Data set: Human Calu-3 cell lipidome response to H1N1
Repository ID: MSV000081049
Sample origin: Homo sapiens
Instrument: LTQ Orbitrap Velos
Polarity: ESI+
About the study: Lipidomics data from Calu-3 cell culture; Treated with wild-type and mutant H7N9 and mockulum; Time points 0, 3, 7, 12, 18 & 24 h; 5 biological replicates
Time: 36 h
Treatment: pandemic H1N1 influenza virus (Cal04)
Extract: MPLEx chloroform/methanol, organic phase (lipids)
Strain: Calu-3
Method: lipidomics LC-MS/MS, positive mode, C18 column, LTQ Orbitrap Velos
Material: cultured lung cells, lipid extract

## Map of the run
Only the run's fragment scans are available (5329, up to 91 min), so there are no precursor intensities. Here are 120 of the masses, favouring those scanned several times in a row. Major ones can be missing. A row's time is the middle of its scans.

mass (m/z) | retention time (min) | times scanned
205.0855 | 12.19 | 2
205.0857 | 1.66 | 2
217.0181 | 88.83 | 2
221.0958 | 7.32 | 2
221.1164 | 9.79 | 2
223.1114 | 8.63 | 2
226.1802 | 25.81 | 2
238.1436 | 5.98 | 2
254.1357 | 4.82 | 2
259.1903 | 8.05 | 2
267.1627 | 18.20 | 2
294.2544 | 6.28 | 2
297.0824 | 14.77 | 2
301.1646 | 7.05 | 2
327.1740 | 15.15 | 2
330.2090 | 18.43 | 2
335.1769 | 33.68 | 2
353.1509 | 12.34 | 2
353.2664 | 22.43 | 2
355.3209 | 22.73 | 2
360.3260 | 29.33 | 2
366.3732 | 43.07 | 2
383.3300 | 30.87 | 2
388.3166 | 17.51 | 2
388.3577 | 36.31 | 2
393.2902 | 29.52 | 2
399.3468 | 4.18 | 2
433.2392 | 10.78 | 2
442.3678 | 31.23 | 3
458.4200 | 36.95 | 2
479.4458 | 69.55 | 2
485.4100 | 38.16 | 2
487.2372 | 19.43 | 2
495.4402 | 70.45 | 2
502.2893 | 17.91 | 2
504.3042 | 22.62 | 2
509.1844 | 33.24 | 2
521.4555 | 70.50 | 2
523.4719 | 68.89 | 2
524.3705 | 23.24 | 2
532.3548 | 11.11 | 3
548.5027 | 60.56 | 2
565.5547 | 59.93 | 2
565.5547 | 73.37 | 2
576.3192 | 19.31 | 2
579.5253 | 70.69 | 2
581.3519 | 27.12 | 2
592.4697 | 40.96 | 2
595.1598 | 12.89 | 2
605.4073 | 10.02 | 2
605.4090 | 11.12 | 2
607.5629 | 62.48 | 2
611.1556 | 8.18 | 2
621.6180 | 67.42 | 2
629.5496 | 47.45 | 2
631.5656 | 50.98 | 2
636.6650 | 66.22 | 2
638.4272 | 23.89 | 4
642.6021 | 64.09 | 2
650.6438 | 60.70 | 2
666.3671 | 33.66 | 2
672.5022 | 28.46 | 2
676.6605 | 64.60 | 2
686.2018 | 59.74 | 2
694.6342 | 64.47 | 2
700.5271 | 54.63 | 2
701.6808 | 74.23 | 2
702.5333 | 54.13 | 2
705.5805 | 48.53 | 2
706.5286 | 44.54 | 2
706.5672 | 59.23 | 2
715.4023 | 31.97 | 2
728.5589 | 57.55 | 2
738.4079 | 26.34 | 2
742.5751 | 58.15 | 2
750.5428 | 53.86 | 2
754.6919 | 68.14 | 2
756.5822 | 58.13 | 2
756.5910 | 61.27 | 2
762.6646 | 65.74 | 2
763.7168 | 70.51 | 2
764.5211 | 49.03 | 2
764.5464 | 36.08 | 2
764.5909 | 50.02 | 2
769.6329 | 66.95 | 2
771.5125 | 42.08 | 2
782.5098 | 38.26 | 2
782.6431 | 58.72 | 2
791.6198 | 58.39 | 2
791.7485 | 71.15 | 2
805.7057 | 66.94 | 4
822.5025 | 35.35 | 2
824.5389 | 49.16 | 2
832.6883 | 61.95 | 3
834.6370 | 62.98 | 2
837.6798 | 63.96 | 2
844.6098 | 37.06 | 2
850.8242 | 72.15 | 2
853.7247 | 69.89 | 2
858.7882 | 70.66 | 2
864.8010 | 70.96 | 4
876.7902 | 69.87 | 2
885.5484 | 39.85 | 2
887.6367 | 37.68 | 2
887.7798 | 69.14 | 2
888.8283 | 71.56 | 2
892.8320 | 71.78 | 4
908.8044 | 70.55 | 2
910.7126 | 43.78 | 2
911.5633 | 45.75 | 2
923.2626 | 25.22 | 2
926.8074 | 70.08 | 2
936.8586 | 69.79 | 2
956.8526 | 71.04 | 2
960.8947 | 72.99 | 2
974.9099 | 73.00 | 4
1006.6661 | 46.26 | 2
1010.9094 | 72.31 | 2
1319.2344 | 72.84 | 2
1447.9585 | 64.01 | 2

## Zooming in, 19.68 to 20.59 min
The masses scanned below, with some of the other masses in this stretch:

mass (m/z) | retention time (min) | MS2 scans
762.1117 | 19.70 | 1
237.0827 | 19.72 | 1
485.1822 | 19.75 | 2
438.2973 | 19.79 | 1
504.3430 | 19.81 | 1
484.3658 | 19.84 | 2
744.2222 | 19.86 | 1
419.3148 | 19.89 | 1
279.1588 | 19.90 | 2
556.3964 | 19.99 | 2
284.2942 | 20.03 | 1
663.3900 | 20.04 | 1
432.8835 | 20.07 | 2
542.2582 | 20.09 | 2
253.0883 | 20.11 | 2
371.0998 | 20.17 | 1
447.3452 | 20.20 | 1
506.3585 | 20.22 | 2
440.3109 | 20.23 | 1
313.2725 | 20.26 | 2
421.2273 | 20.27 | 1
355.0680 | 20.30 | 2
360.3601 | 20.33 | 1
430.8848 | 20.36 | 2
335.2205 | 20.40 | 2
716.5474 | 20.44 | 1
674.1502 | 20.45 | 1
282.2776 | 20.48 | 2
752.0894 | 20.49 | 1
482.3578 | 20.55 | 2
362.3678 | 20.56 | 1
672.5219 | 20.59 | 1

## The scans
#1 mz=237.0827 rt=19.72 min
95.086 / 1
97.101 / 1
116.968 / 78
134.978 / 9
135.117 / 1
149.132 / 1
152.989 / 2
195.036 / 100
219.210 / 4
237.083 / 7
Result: Reads as inorganic or metal-containing ion. Confidence 0.93.

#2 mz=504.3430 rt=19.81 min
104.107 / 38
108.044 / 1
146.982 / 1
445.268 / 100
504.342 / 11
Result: Tentatively the lipid LPC O-16:0 (C24H52NO6P, [M+Na]+). Confidence 0.51.
Annotated peaks: 504.342 precursor; 445.268 C21H43NaO6P+ (loss of C3H9N); 104.107 C5H14NO+

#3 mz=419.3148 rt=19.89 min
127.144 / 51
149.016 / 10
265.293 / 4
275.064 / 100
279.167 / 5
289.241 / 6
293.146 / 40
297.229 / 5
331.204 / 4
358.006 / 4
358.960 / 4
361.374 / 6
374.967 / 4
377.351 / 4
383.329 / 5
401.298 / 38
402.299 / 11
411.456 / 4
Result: Ion formula probably C26H43O4+. This scan alone may not settle the call. Much of the strong signal is not assigned to this ion.

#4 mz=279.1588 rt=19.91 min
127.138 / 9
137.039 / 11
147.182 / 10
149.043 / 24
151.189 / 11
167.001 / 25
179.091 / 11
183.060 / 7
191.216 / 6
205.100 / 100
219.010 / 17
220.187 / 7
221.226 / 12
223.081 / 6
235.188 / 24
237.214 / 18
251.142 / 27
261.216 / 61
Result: Composition C16H23O4+; not identified further. This scan alone may not settle the call.

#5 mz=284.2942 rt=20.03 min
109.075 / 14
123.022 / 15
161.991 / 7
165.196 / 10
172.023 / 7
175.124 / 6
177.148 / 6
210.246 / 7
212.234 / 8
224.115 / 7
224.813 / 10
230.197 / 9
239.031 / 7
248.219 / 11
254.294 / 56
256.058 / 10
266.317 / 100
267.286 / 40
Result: Ion formula probably C18H38NO+.

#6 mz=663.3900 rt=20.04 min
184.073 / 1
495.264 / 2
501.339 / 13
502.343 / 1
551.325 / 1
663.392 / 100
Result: Likely formula C31H60O13 ([M+Na]+, ion C31H60NaO13+). Confidence 0.73.
Ranked candidates for C31H60O13 [M+Na]+: CCCCCCCCCCCCCCCCOCC(O)COC1OC(CO)C(O)C(OC2OC(CO)C(O)C(O)C2O)C1O, p=38%; CCCCCCCCCCCCCCCCOCC(O)COC1OC(CO)C(OC2OC(CO)C(O)C(O)C2O)C(O)C1O, p=8%; CCCCCCCCCCCCCCCCOC(COC1OC(C(O)CO)C(O)C1O)COC1OC(C(O)CO)C(O)C1O, p=6%; something else, p=48%
Annotated peaks: 663.392 precursor; 501.339 C25H50NaO8+ (loss of C6H10O5)

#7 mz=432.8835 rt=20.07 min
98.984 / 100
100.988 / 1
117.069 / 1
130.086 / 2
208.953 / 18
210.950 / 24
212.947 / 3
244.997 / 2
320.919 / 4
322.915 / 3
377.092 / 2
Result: Reads as inorganic or metal-containing ion. Confidence 0.80.

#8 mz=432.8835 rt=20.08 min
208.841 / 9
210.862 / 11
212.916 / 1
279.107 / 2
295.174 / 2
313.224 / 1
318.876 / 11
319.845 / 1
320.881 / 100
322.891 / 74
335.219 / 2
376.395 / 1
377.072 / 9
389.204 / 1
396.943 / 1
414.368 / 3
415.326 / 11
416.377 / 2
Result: Reads as inorganic or metal-containing ion. This scan alone may not settle the call. Confidence 0.78.

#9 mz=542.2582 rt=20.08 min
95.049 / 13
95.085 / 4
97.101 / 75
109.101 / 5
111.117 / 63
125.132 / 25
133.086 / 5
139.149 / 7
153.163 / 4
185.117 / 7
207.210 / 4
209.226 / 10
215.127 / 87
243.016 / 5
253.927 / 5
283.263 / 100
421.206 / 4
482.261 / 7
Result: Tentative formulas, best first: C26H40NO11+ 0.62. Top candidate: [M+NH4]+ of C26H36O11. Assuming C26H40NO11+: peaks explained: 421.206 C19H33O10+, 283.263 C18H35O2+, 215.127 C11H19O4+, 209.226 C15H29+, 207.210 C15H27+, 185.117 C10H17O3+, 153.163 C11H21+, 139.149 C10H19+, 133.086 C6H13O3+, 125.132 C9H17+, 111.117 C8H15+, 109.101 C8H13+, 97.101 C7H13+, 95.085 C7H11+, 95.049 C6H7O+.

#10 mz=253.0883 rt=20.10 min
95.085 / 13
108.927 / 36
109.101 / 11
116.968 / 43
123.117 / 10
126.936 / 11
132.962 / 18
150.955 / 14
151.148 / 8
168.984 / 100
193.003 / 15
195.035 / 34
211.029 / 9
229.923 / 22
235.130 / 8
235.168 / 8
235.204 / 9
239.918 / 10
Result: By mass alone: 123.117 C9H15+, 109.101 C8H13+, 95.085 C7H11+.

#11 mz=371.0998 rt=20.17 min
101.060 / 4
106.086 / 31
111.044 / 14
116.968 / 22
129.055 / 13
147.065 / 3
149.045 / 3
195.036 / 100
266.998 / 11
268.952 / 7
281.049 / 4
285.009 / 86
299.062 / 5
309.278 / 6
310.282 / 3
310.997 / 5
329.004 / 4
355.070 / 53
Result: Reads as siloxane background ion. Confidence 0.95.

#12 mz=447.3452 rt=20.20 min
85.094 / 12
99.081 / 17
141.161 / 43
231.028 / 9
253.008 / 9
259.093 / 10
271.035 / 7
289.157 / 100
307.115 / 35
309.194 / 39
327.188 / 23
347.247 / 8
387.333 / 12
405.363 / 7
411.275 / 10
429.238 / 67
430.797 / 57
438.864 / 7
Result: Ion formula probably C28H47O4+. This scan alone may not settle the call. Much of the strong signal is not assigned to this ion.

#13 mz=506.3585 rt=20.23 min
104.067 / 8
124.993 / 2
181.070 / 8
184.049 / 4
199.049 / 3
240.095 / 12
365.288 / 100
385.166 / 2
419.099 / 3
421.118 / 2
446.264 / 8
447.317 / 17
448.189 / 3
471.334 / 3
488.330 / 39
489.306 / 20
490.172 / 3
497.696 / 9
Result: Ion formula probably C26H53NO6P+. This scan alone may not settle the call.

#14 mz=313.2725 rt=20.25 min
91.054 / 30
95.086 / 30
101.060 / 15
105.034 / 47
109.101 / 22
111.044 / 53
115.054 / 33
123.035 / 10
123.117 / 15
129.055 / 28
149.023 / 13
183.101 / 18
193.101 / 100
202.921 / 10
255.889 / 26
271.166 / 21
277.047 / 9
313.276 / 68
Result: By mass alone: 129.055 C6H9O3+, 123.117 C9H15+, 111.044 C6H7O2+, 109.101 C8H13+, 101.060 C5H9O2+, 95.086 C7H11+, 91.054 C7H7+.

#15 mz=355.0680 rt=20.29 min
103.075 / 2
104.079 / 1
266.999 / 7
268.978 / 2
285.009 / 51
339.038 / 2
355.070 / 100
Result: Reads as siloxane background ion. Confidence 0.95.

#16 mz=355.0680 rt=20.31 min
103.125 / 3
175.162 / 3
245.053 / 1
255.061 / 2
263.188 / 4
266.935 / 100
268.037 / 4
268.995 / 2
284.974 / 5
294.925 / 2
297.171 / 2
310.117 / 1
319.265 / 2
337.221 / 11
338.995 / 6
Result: Reads as siloxane background ion. This scan alone may not settle the call. Confidence 0.93.

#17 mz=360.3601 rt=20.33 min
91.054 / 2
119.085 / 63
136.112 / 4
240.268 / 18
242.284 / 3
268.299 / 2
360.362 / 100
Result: Ion formula probably C25H46N+. This scan alone may not settle the call. Confidence 0.69.
Annotated peaks: 360.362 precursor; 242.284 C16H36N+ (loss of C9H10); 240.268 C16H34N+ (loss of C9H12); 136.112 C9H14N+; 119.085 C9H11+

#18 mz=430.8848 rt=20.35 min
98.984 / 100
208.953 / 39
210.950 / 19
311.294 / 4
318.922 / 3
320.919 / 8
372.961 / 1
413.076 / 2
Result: Reads as inorganic or metal-containing ion. Confidence 0.80.

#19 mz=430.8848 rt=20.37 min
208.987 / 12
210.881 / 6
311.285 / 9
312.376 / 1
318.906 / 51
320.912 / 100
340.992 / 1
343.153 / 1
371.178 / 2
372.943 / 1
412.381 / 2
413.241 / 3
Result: Reads as inorganic or metal-containing ion. This scan alone may not settle the call. Confidence 0.70.

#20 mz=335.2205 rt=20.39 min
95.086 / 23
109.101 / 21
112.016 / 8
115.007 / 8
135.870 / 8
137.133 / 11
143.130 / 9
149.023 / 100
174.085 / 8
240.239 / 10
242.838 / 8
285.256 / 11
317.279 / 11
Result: Ion formula probably C20H31O4+. Confidence 0.68.
Annotated peaks: 149.023 C8H5O3+ (loss of C12H26O); 137.133 C10H17+ (loss of C10H14O4); 109.101 C8H13+; 95.086 C7H11+

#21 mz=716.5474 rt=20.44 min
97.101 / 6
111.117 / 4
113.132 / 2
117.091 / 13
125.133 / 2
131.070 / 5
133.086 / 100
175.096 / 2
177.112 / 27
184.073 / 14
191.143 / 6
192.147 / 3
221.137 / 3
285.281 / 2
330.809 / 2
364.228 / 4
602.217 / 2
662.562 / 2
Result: [M+NH4]+ of C36H74O12; a weak lead is CCCCCCCCCCCCCCOCCOCCOCCOCCOCCOCCOCCOCCOCCOCCOCCO or something close to it. Confidence 0.51. Class: Organooxygen compounds.
Annotated peaks: 191.143 C13H19O+; 177.112 C8H17O4+; 133.086 C6H13O3+; 131.070 C6H11O3+; 117.091 C6H13O2+; 111.117 C8H15+; 97.101 C7H13+

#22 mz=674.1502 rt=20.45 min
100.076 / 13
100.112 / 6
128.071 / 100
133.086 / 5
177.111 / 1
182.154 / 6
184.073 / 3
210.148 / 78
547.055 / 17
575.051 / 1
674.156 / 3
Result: By mass alone: 128.071 C6H10NO2+, 100.112 C6H14N+, 100.076 C5H10NO+.

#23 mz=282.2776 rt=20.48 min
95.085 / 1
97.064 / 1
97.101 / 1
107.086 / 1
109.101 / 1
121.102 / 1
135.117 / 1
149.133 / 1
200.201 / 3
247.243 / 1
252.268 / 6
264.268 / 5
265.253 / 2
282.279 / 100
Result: Ion formula probably C18H36NO+. This scan alone may not settle the call. Confidence 0.65.
Annotated peaks: 282.279 precursor; 265.253 C18H33O+ (loss of NH3); 264.268 C18H34N+ (loss of H2O); 252.268 C17H34N+ (loss of CH2O); 200.201 C12H26NO+ (loss of C6H10); 149.133 C11H17+; 135.117 C10H15+; 121.102 C9H13+; 109.101 C8H13+ (loss of C10H23NO); 107.086 C8H11+; 97.101 C7H13+ (loss of C11H23NO); 97.064 C6H9O+ (loss of C12H27N); 95.085 C7H11+ (loss of C11H25NO)

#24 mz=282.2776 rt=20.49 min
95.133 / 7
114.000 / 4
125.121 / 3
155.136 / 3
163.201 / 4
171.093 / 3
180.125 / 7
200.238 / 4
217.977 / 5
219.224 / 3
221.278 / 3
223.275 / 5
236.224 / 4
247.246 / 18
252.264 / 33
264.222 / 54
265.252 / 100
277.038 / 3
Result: Ion formula probably C18H36NO+. This scan alone may not settle the call.

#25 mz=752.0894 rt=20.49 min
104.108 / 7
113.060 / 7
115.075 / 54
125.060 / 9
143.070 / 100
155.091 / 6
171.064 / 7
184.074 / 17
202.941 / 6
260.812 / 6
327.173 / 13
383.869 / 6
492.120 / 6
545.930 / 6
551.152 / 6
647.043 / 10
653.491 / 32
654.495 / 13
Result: By mass alone: 125.060 C7H9O2+, 113.060 C6H9O2+, 104.108 C5H14NO+.

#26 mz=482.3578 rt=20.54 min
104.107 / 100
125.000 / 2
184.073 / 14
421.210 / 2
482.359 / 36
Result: Probably LPC O-16:0, C24H52NO6P, as [M+H]+. Confidence 0.84.
Annotated peaks: 482.359 precursor; 184.073 C5H15NO4P+; 104.107 C5H14NO+

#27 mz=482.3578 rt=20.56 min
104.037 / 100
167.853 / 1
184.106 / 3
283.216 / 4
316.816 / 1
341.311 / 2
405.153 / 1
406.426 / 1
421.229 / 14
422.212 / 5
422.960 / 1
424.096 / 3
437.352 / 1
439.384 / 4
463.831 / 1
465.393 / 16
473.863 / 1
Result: Composition C24H53NO6P+; not identified further. This scan alone may not settle the call. Much of the strong signal is not assigned to this ion.

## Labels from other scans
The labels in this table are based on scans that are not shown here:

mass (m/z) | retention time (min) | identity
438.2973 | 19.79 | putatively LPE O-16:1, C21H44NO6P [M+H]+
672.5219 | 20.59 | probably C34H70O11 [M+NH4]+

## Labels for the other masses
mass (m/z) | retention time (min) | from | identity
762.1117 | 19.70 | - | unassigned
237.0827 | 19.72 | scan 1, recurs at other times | probably an inorganic or metal-containing ion (perhaps background, or a peak's tail)
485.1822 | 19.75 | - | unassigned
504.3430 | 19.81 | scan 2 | tentatively LPC O-16:0, C24H52NO6P [M+Na]+
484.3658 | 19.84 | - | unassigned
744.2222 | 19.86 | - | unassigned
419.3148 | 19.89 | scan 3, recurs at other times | tentatively C26H43O4+ (the spectrum may be mixed) (perhaps background, or a peak's tail)
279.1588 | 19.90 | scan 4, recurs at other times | probably C16H23O4+ (perhaps background, or a peak's tail)
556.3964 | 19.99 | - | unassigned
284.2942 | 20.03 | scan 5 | tentatively C18H38NO+
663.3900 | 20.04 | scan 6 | probably C31H60O13 [M+Na]+
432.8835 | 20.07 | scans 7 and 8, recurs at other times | probably an inorganic or metal-containing ion (perhaps background, or a peak's tail)
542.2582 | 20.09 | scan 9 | unassigned
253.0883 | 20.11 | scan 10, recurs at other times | unassigned (perhaps background, or a peak's tail)
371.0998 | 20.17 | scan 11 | probably a siloxane background ion
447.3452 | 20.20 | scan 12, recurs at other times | tentatively C28H47O4+ (the spectrum may be mixed) (perhaps background, or a peak's tail)
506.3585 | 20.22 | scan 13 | tentatively C26H53NO6P+
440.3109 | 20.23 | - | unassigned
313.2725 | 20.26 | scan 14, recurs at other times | unassigned (perhaps background, or a peak's tail)
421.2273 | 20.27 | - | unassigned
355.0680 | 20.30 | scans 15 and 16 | probably a siloxane background ion
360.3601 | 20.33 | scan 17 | tentatively C25H46N+
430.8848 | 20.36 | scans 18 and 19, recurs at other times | probably an inorganic or metal-containing ion (perhaps background, or a peak's tail)
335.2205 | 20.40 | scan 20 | tentatively C20H31O4+
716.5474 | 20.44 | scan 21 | tentatively CCCCCCCCCCCCCCOCCOCCOCCOCCOCCOCCOCCOCCOCCOCCOCCO or an isomer, C36H74O12 [M+NH4]+, usually a lab contaminant
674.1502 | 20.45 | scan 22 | unassigned
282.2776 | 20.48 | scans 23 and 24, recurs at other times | tentatively C18H36NO+ (perhaps background, or a peak's tail)
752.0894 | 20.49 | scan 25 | unassigned
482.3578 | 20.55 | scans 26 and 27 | likely LPC O-16:0, C24H52NO6P [M+H]+
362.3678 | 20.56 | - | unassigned